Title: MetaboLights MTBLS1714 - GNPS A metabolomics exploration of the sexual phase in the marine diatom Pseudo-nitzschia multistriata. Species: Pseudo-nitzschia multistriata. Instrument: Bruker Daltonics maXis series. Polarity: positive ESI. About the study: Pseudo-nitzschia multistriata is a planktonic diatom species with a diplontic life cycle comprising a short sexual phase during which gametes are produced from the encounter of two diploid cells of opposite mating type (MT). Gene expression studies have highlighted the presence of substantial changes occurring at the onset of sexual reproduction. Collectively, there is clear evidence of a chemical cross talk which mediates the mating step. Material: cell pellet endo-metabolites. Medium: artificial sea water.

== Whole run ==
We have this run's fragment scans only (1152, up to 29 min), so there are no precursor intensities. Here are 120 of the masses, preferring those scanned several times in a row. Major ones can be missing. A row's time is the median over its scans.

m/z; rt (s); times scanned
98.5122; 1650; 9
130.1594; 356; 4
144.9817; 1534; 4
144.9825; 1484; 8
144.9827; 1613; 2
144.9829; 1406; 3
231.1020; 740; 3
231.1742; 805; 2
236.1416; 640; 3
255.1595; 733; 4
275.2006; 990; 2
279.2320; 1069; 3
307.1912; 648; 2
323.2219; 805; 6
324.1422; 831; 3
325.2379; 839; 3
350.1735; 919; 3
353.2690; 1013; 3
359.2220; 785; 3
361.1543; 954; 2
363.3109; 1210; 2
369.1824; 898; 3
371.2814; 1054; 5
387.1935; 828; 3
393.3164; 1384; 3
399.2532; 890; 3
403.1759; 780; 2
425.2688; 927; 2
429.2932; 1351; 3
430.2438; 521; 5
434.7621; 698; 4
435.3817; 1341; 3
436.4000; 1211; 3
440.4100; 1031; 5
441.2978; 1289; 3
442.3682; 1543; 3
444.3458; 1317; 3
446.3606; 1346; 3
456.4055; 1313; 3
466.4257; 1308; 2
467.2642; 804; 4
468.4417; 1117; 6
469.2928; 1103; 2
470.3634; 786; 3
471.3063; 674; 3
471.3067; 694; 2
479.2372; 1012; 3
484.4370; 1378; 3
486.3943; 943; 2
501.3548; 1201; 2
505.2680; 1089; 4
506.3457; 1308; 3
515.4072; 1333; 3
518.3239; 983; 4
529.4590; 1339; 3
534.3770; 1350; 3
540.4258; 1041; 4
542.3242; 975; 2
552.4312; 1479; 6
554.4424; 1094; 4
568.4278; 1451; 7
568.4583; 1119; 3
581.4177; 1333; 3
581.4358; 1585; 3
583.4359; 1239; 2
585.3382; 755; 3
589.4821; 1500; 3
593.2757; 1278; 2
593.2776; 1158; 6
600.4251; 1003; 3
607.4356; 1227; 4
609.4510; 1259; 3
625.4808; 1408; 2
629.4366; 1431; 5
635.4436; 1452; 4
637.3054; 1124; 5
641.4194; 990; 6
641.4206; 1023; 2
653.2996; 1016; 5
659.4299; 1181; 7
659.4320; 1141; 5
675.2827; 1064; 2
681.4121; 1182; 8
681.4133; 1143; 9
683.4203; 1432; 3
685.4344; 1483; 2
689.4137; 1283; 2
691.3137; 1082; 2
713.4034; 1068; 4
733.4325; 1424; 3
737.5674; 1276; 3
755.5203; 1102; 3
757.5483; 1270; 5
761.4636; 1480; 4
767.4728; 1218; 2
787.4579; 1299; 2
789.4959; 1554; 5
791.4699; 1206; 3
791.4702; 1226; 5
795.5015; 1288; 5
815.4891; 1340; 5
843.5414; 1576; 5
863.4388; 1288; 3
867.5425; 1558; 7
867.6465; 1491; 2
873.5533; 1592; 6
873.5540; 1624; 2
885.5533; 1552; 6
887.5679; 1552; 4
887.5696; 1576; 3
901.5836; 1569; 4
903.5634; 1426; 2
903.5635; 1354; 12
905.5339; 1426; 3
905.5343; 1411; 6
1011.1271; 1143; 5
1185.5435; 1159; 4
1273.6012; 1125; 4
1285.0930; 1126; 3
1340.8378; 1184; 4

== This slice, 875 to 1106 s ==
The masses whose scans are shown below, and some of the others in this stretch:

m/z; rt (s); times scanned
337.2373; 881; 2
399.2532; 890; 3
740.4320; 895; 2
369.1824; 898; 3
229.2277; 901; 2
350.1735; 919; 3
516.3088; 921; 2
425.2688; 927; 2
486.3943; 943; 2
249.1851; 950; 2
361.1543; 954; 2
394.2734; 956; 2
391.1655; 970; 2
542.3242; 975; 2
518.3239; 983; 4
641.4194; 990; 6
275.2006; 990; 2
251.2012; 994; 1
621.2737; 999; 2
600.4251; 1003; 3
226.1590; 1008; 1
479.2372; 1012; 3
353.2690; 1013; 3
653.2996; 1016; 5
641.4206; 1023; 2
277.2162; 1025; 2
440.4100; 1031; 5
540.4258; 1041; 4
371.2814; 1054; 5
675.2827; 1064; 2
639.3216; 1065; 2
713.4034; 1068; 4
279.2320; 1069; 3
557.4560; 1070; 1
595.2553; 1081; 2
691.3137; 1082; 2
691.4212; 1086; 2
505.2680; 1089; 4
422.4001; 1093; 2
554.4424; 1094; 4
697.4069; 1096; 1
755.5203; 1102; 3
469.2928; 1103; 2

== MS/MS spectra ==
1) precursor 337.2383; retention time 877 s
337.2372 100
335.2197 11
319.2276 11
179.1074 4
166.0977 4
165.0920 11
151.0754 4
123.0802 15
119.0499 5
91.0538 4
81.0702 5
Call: Ion formula C20H33O4+; adduct and structure open.
Annotated peaks: 337.2372 C20H33O4+ precursor; 319.2276 C20H31O3+ (H2O lost); 179.1074 C11H15O2+ (C9H18O2 lost); 165.0920 C10H13O2+ (C10H20O2 lost); 151.0754 C9H11O2+ (C11H22O2 lost); 123.0802 C8H11O+; 119.0499 C8H7O+; 91.0538 C7H7+; 81.0702 C6H9+

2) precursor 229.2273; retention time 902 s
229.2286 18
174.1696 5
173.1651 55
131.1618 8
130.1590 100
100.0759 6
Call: Likely formula C13H28N2O ([M+H]+, ion C13H29N2O+).
Annotated peaks: 229.2286 C13H29N2O+ precursor; 173.1651 C9H21N2O+ (C4H8 lost); 130.1590 C8H20N+ (C5H9NO lost); 100.0759 C5H10NO+ (C8H19N lost)

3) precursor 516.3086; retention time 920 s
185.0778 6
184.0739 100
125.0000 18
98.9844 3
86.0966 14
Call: Lipid LPC 18:4 (C26H46NO7P, [M+H]+); chains and positions are not fixed.
Annotated peaks: 184.0739 C5H15NO4P+; 125.0000 C2H6O4P+; 86.0966 C5H12N+

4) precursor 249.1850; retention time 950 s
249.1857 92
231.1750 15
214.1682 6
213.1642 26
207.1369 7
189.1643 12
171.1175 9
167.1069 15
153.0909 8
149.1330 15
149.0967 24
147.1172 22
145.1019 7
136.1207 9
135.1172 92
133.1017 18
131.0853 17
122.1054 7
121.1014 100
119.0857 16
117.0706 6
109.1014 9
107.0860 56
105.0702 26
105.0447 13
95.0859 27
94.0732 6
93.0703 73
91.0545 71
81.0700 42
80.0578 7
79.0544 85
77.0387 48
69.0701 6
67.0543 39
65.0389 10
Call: Ion formula C16H25O2+; adduct and structure open.
Annotated peaks: 249.1857 C16H25O2+ precursor; 231.1750 C16H23O+ (H2O lost); 213.1642 C16H21+ (2 H2O lost); 189.1643 C14H21+ (C2H4O2 lost); 171.1175 C13H15+; 167.1069 C10H15O2+ (C6H10 lost); 153.0909 C9H13O2+ (C7H12 lost); 149.1330 C11H17+ (C5H8O2 lost); 149.0967 C10H13O+ (C6H12O lost); 147.1172 C11H15+ (C5H10O2 lost); 145.1019 C11H13+ (C5H12O2 lost); 135.1172 C10H15+ (C6H10O2 lost); 133.1017 C10H13+ (C6H12O2 lost); 131.0853 C10H11+ (C6H14O2 lost); 121.1014 C9H13+ (C7H12O2 lost); 119.0857 C9H11+ (C7H14O2 lost); 117.0706 C9H9+ (C7H16O2 lost); 109.1014 C8H13+ (C8H12O2 lost); 107.0860 C8H11+ (C8H14O2 lost); 105.0702 C8H9+ (C8H16O2 lost); 95.0859 C7H11+ (C9H14O2 lost); 93.0703 C7H9+ (C9H16O2 lost); 91.0545 C7H7+ (C9H18O2 lost); 81.0700 C6H9+ (C10H16O2 lost); 79.0544 C6H7+ (C10H18O2 lost); 77.0387 C6H5+ (C10H20O2 lost); 69.0701 C5H9+ (C11H16O2 lost); 67.0543 C5H7+ (C11H18O2 lost); 65.0389 C5H5+ (C11H20O2 lost)

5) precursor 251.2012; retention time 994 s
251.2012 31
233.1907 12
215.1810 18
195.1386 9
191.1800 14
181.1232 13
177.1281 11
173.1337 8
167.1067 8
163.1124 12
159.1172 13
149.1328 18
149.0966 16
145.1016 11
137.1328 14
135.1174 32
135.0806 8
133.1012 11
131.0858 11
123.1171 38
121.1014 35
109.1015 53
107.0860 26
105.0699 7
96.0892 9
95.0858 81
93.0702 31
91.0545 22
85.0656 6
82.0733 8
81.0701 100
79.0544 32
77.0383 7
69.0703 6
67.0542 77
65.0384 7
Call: Ion formula C16H27O2+; adduct and structure open. Class: Fatty Acyls.
Annotated peaks: 251.2012 C16H27O2+ precursor; 233.1907 C16H25O+ (H2O lost); 195.1386 C12H19O2+ (C4H8 lost); 191.1800 C14H23+ (C2H4O2 lost); 181.1232 C11H17O2+ (C5H10 lost); 177.1281 C12H17O+ (C4H10O lost); 173.1337 C13H17+; 167.1067 C10H15O2+ (C6H12 lost); 163.1124 C11H15O+ (C5H12O lost); 149.1328 C11H17+ (C5H10O2 lost); 149.0966 C10H13O+ (C6H14O lost); 137.1328 C10H17+ (C6H10O2 lost); 135.1174 C10H15+ (C6H12O2 lost); 135.0806 C9H11O+ (C7H16O lost); 133.1012 C10H13+ (C6H14O2 lost); 131.0858 C10H11+; 123.1171 C9H15+ (C7H12O2 lost); 121.1014 C9H13+ (C7H14O2 lost); 109.1015 C8H13+ (C8H14O2 lost); 107.0860 C8H11+ (C8H16O2 lost); 105.0699 C8H9+ (C8H18O2 lost); 95.0858 C7H11+ (C9H16O2 lost); 93.0702 C7H9+ (C9H18O2 lost); 91.0545 C7H7+ (C9H20O2 lost); 85.0656 C5H9O+ (C11H18O lost); 81.0701 C6H9+ (C10H18O2 lost); 79.0544 C6H7+ (C10H20O2 lost); 77.0383 C6H5+ (C10H22O2 lost); 69.0703 C5H9+ (C11H18O2 lost); 67.0542 C5H7+ (C11H20O2 lost); 65.0384 C5H5+ (C11H22O2 lost)

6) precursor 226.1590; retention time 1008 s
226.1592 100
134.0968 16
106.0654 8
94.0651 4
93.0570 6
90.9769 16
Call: Ion formula C16H20N+; adduct and structure open.
Annotated peaks: 226.1592 C16H20N+ precursor; 134.0968 C9H12N+ (C7H8 lost); 106.0654 C7H8N+ (C9H12 lost); 94.0651 C6H8N+ (C10H12 lost); 93.0570 C6H7N+•

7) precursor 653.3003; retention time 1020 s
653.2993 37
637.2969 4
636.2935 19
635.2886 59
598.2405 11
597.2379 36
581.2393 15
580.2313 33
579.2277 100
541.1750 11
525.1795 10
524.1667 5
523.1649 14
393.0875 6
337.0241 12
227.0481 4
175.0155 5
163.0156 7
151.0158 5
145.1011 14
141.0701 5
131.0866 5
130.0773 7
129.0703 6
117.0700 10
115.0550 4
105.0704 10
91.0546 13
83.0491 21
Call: Formula C34H41FN4O8 ([M+H]+), rings plus double bonds: 16. No structure assigned.
Annotated peaks: 653.2993 C34H42FN4O8+ precursor; 635.2886 C34H40FN4O7+ (H2O lost); 597.2379 C30H34FN4O8+ (C4H8 lost); 581.2393 C30H34FN4O7+ (C4H8O lost); 579.2277 C30H32FN4O7+ (C4H10O lost); 541.1750 C26H26FN4O8+ (C8H16 lost); 525.1795 C26H26FN4O7+ (C8H16O lost); 393.0875 C21H14FN2O5+; 175.0155 C5H4FN2O4+; 163.0156 C4H4FN2O4+; 151.0158 C3H4FN2O4+; 145.1011 C11H13+; 141.0701 C11H9+; 130.0773 C5H9FN3+; 117.0700 C9H9+; 83.0491 C5H7O+

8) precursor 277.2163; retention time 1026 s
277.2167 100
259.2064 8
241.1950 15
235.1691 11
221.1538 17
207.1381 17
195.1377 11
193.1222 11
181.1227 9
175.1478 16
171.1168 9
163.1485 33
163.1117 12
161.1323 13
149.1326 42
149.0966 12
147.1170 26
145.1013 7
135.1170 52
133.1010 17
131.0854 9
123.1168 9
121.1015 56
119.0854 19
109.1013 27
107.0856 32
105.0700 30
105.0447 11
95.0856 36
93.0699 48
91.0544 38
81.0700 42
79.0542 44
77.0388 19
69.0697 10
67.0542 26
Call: Ion formula C18H29O2+; adduct and structure open.
Annotated peaks: 277.2167 C18H29O2+ precursor; 259.2064 C18H27O+ (H2O lost); 241.1950 C18H25+ (2 H2O lost); 235.1691 C15H23O2+ (C3H6 lost); 221.1538 C14H21O2+ (C4H8 lost); 207.1381 C13H19O2+ (C5H10 lost); 195.1377 C12H19O2+ (C6H10 lost); 193.1222 C12H17O2+ (C6H12 lost); 181.1227 C11H17O2+ (C7H12 lost); 175.1478 C13H19+ (C5H10O2 lost); 163.1485 C12H19+ (C6H10O2 lost); 163.1117 C11H15O+ (C7H14O lost); 161.1323 C12H17+ (C6H12O2 lost); 149.1326 C11H17+ (C7H12O2 lost); 149.0966 C10H13O+ (C8H16O lost); 147.1170 C11H15+ (C7H14O2 lost); 145.1013 C11H13+ (C7H16O2 lost); 135.1170 C10H15+ (C8H14O2 lost); 133.1010 C10H13+ (C8H16O2 lost); 131.0854 C10H11+ (C8H18O2 lost); 123.1168 C9H15+ (C9H14O2 lost); 121.1015 C9H13+ (C9H16O2 lost); 119.0854 C9H11+ (C9H18O2 lost); 109.1013 C8H13+ (C10H16O2 lost); 107.0856 C8H11+ (C10H18O2 lost); 105.0700 C8H9+ (C10H20O2 lost); 95.0856 C7H11+ (C11H18O2 lost); 93.0699 C7H9+ (C11H20O2 lost); 91.0544 C7H7+ (C11H22O2 lost); 81.0700 C6H9+ (C12H20O2 lost); 79.0542 C6H7+ (C12H22O2 lost); 77.0388 C6H5+; 69.0697 C5H9+; 67.0542 C5H7+

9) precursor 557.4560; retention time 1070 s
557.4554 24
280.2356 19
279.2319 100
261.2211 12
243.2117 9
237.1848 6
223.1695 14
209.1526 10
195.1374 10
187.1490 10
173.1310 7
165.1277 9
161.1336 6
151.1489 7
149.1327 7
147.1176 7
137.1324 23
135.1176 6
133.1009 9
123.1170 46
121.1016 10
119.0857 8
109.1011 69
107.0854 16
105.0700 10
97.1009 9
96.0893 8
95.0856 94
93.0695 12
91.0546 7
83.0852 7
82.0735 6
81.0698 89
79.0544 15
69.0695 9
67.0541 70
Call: Ion formula C36H61O4+; adduct and structure open. Class: Fatty Acyls.
Annotated peaks: 557.4554 C36H61O4+ precursor; 279.2319 C18H31O2+; 261.2211 C18H29O+; 243.2117 C18H27+; 237.1848 C15H25O2+; 223.1695 C14H23O2+; 195.1374 C12H19O2+; 187.1490 C14H19+; 165.1277 C11H17O+; 161.1336 C12H17+; 151.1489 C11H19+; 149.1327 C11H17+; 147.1176 C11H15+; 137.1324 C10H17+; 135.1176 C10H15+; 133.1009 C10H13+; 123.1170 C9H15+; 121.1016 C9H13+; 119.0857 C9H11+; 109.1011 C8H13+; 107.0854 C8H11+; 105.0700 C8H9+; 97.1009 C7H13+; 95.0856 C7H11+; 93.0695 C7H9+; 91.0546 C7H7+; 83.0852 C6H11+; 81.0698 C6H9+; 79.0544 C6H7+; 69.0695 C5H9+; 67.0541 C5H7+

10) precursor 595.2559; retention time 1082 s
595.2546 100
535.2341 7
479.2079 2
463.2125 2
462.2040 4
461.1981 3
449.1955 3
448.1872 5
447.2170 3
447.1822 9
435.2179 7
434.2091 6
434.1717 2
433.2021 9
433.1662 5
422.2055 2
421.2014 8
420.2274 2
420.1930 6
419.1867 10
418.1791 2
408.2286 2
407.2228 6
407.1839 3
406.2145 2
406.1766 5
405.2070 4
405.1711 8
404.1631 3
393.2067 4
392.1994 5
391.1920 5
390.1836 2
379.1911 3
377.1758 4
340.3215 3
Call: Best ion formula, uncertain: C34H35N4O6+.
Annotated peaks: 595.2546 C34H35N4O6+ precursor; 535.2341 C32H31N4O4+ (C2H4O2 lost); 479.2079 C29H27N4O3+ (C5H8O3 lost); 462.2040 C26H28N3O5+ (C8H7NO lost); 449.1955 C27H29O6+ (C7H6N4 lost); 448.1872 C25H26N3O5+ (C9H9NO lost); 434.2091 C25H28N3O4+ (C9H7NO2 lost); 420.2274 C25H30N3O3+ (C9H5NO3 lost); 420.1930 C24H26N3O4+ (C10H9NO2 lost); 407.1839 C23H25N3O4+•; 406.1766 C23H24N3O4+ (C11H11NO2 lost)
Possible structures for C34H34N4O6 [M+H]+ (probability): 0.19 COC(=O)CCC1=C(C)c2cc3[nH]c(cc4nc(cc5[nH]c(cc1n2)c(CCC(=O)OC)c5C)C(C=O)=C4C)c(C=O)c3C; 0.81 none of these

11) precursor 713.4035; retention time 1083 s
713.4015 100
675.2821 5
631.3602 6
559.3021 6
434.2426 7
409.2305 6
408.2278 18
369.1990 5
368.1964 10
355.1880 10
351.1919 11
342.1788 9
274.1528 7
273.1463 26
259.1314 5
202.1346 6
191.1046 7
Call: Likely formula C42H58O8 ([M+Na]+, ion C42H58NaO8+). A better scan would help confirm this.
Annotated peaks: 713.4015 C42H58NaO8+ precursor; 631.3602 C37H52NaO7+ (C5H6O lost); 559.3021 C33H44NaO6+ (C9H14O2 lost); 434.2426 C26H35NaO4+•; 408.2278 C24H33NaO4+•; 368.1964 C21H29NaO4+•; 355.1880 C20H28NaO4+; 273.1463 C15H22NaO3+; 259.1314 C14H20NaO3+; 202.1346 C14H18O+•; 191.1046 C10H16NaO2+

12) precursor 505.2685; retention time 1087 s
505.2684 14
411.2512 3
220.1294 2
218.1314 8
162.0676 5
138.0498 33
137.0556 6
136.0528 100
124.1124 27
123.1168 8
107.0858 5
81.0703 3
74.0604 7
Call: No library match. Formula: undetermined. Small ions: 124.1124 C8H14N+, 123.1168 C9H15+, 74.0604 C3H8NO+.

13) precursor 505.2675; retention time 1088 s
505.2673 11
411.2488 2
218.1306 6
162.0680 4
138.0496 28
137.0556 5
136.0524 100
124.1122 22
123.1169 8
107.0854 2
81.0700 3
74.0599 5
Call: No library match. Formula: undetermined. Small ions: 124.1122 C8H14N+, 123.1169 C9H15+.

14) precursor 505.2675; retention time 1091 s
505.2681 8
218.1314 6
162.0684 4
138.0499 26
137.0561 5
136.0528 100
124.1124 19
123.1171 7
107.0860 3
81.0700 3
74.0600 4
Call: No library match. Formula: undetermined. Small ions: 124.1124 C8H14N+, 123.1171 C9H15+.

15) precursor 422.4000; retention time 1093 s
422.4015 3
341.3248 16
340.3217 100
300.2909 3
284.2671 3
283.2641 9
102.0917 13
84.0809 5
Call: Ion formula C27H52NO2+; adduct and structure open.
Annotated peaks: 422.4015 C27H52NO2+ precursor; 340.3217 C21H42NO2+ (C6H10 lost); 283.2641 C18H35O2+ (C9H17N lost); 102.0917 C5H12NO+; 84.0809 C5H10N+

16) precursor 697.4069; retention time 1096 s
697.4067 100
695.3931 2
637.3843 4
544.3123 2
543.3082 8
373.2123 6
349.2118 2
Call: Likely formula C42H58O7 ([M+Na]+, ion C42H58NaO7+). Class: Prenol lipids.
Annotated peaks: 697.4067 C42H58NaO7+ precursor; 637.3843 C40H54NaO5+ (C2H4O2 lost); 543.3082 C33H44NaO5+ (C9H14O2 lost)
Possible structures for C42H58O7 [M+Na]+ (probability): 0.14 CC(=O)OC1CC(C)(C)C(=C=CC(=CC=CC(C)=CC=CC=C(C)C=CC=C(C)C(=O)CC23OC2(C)CC(O)CC3(C)C)CO)C(C)(O)C1; 0.04 CC(=O)OC1CC(C)(C)C(=C=CC(C)=CC=CC(C)=CC=CC=C(C)C=CC=C(C)C(=O)C(O)C23OC2(C)CC(O)CC3(C)C)C(C)(O)C1 (in silico); 0.04 CC(=O)OC1CC(C)(C)C(=C2OC2C(C)=CC=CC(C)=CC=CC=C(C)C=CC=C(C)C(=O)CC23OC2(C)CC(O)CC3(C)C)C(C)(O)C1; 0.03 CC(=O)OCC(C=CC1C(C)(C)CC(O)CC1(C)O)=CC=CC(C)=CC=CC=C(C)C=CC=C(C)C(=O)CC1(O)C(C)=CC(=O)CC1(C)C; 0.75 none of these

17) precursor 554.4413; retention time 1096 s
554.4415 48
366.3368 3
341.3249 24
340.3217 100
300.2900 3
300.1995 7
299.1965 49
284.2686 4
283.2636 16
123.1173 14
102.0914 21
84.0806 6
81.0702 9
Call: Ion formula C32H60NO6+; adduct and structure open. Class: Fatty Acyls. A better scan would help confirm this.
Annotated peaks: 554.4415 C32H60NO6+ precursor; 340.3217 C21H42NO2+; 283.2636 C18H35O2+; 123.1173 C9H15+; 102.0914 C5H12NO+; 84.0806 C5H10N+; 81.0702 C6H9+

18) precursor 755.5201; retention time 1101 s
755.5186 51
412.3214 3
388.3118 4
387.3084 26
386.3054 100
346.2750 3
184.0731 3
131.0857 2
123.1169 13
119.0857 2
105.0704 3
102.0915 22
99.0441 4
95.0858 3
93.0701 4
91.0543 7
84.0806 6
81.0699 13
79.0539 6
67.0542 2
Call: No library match. Formula: undetermined. Small ions: 123.1169 C9H15+, 102.0915 C5H12NO+, 91.0543 C7H7+, 84.0806 C5H10N+, 81.0699 C6H9+, 79.0539 C6H7+.

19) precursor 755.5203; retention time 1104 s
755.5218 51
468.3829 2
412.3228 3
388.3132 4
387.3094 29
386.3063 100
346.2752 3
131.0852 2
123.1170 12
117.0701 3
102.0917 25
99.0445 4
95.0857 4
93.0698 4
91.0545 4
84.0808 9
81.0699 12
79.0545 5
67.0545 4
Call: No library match. Formula: undetermined. Small ions: 123.1170 C9H15+, 102.0917 C5H12NO+, 84.0808 C5H10N+, 81.0699 C6H9+.

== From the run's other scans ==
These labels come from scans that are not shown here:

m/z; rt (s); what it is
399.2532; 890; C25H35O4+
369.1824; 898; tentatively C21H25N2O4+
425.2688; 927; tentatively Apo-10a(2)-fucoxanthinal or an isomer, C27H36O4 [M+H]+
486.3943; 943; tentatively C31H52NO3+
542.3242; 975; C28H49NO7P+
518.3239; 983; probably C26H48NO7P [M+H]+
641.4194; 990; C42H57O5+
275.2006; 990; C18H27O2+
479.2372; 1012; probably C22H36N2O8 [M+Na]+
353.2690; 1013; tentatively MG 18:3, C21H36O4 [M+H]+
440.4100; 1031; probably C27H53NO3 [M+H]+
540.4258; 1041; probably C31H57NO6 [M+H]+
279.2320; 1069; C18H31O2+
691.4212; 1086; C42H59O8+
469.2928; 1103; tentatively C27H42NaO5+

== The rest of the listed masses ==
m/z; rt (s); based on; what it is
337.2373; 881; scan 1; C20H33O4+
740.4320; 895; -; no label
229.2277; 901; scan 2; probably C13H28N2O [M+H]+
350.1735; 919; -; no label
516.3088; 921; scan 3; LPC 18:4, C26H46NO7P [M+H]+
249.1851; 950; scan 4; C16H25O2+
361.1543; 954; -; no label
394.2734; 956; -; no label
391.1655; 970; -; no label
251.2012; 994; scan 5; C16H27O2+
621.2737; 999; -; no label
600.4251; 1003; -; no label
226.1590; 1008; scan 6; C16H20N+
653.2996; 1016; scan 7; probably C34H41FN4O8 [M+H]+
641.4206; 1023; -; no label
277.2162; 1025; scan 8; C18H29O2+
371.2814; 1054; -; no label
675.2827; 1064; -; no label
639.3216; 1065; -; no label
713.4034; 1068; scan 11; probably C42H58O8 [M+Na]+
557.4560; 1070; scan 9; C36H61O4+
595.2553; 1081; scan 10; tentatively C34H35N4O6+
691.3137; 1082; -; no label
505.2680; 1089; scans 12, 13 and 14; no label
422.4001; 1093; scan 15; C27H52NO2+
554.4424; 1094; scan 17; probably C32H60NO6+
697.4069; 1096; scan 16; probably C42H58O7 [M+Na]+
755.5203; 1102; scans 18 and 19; no label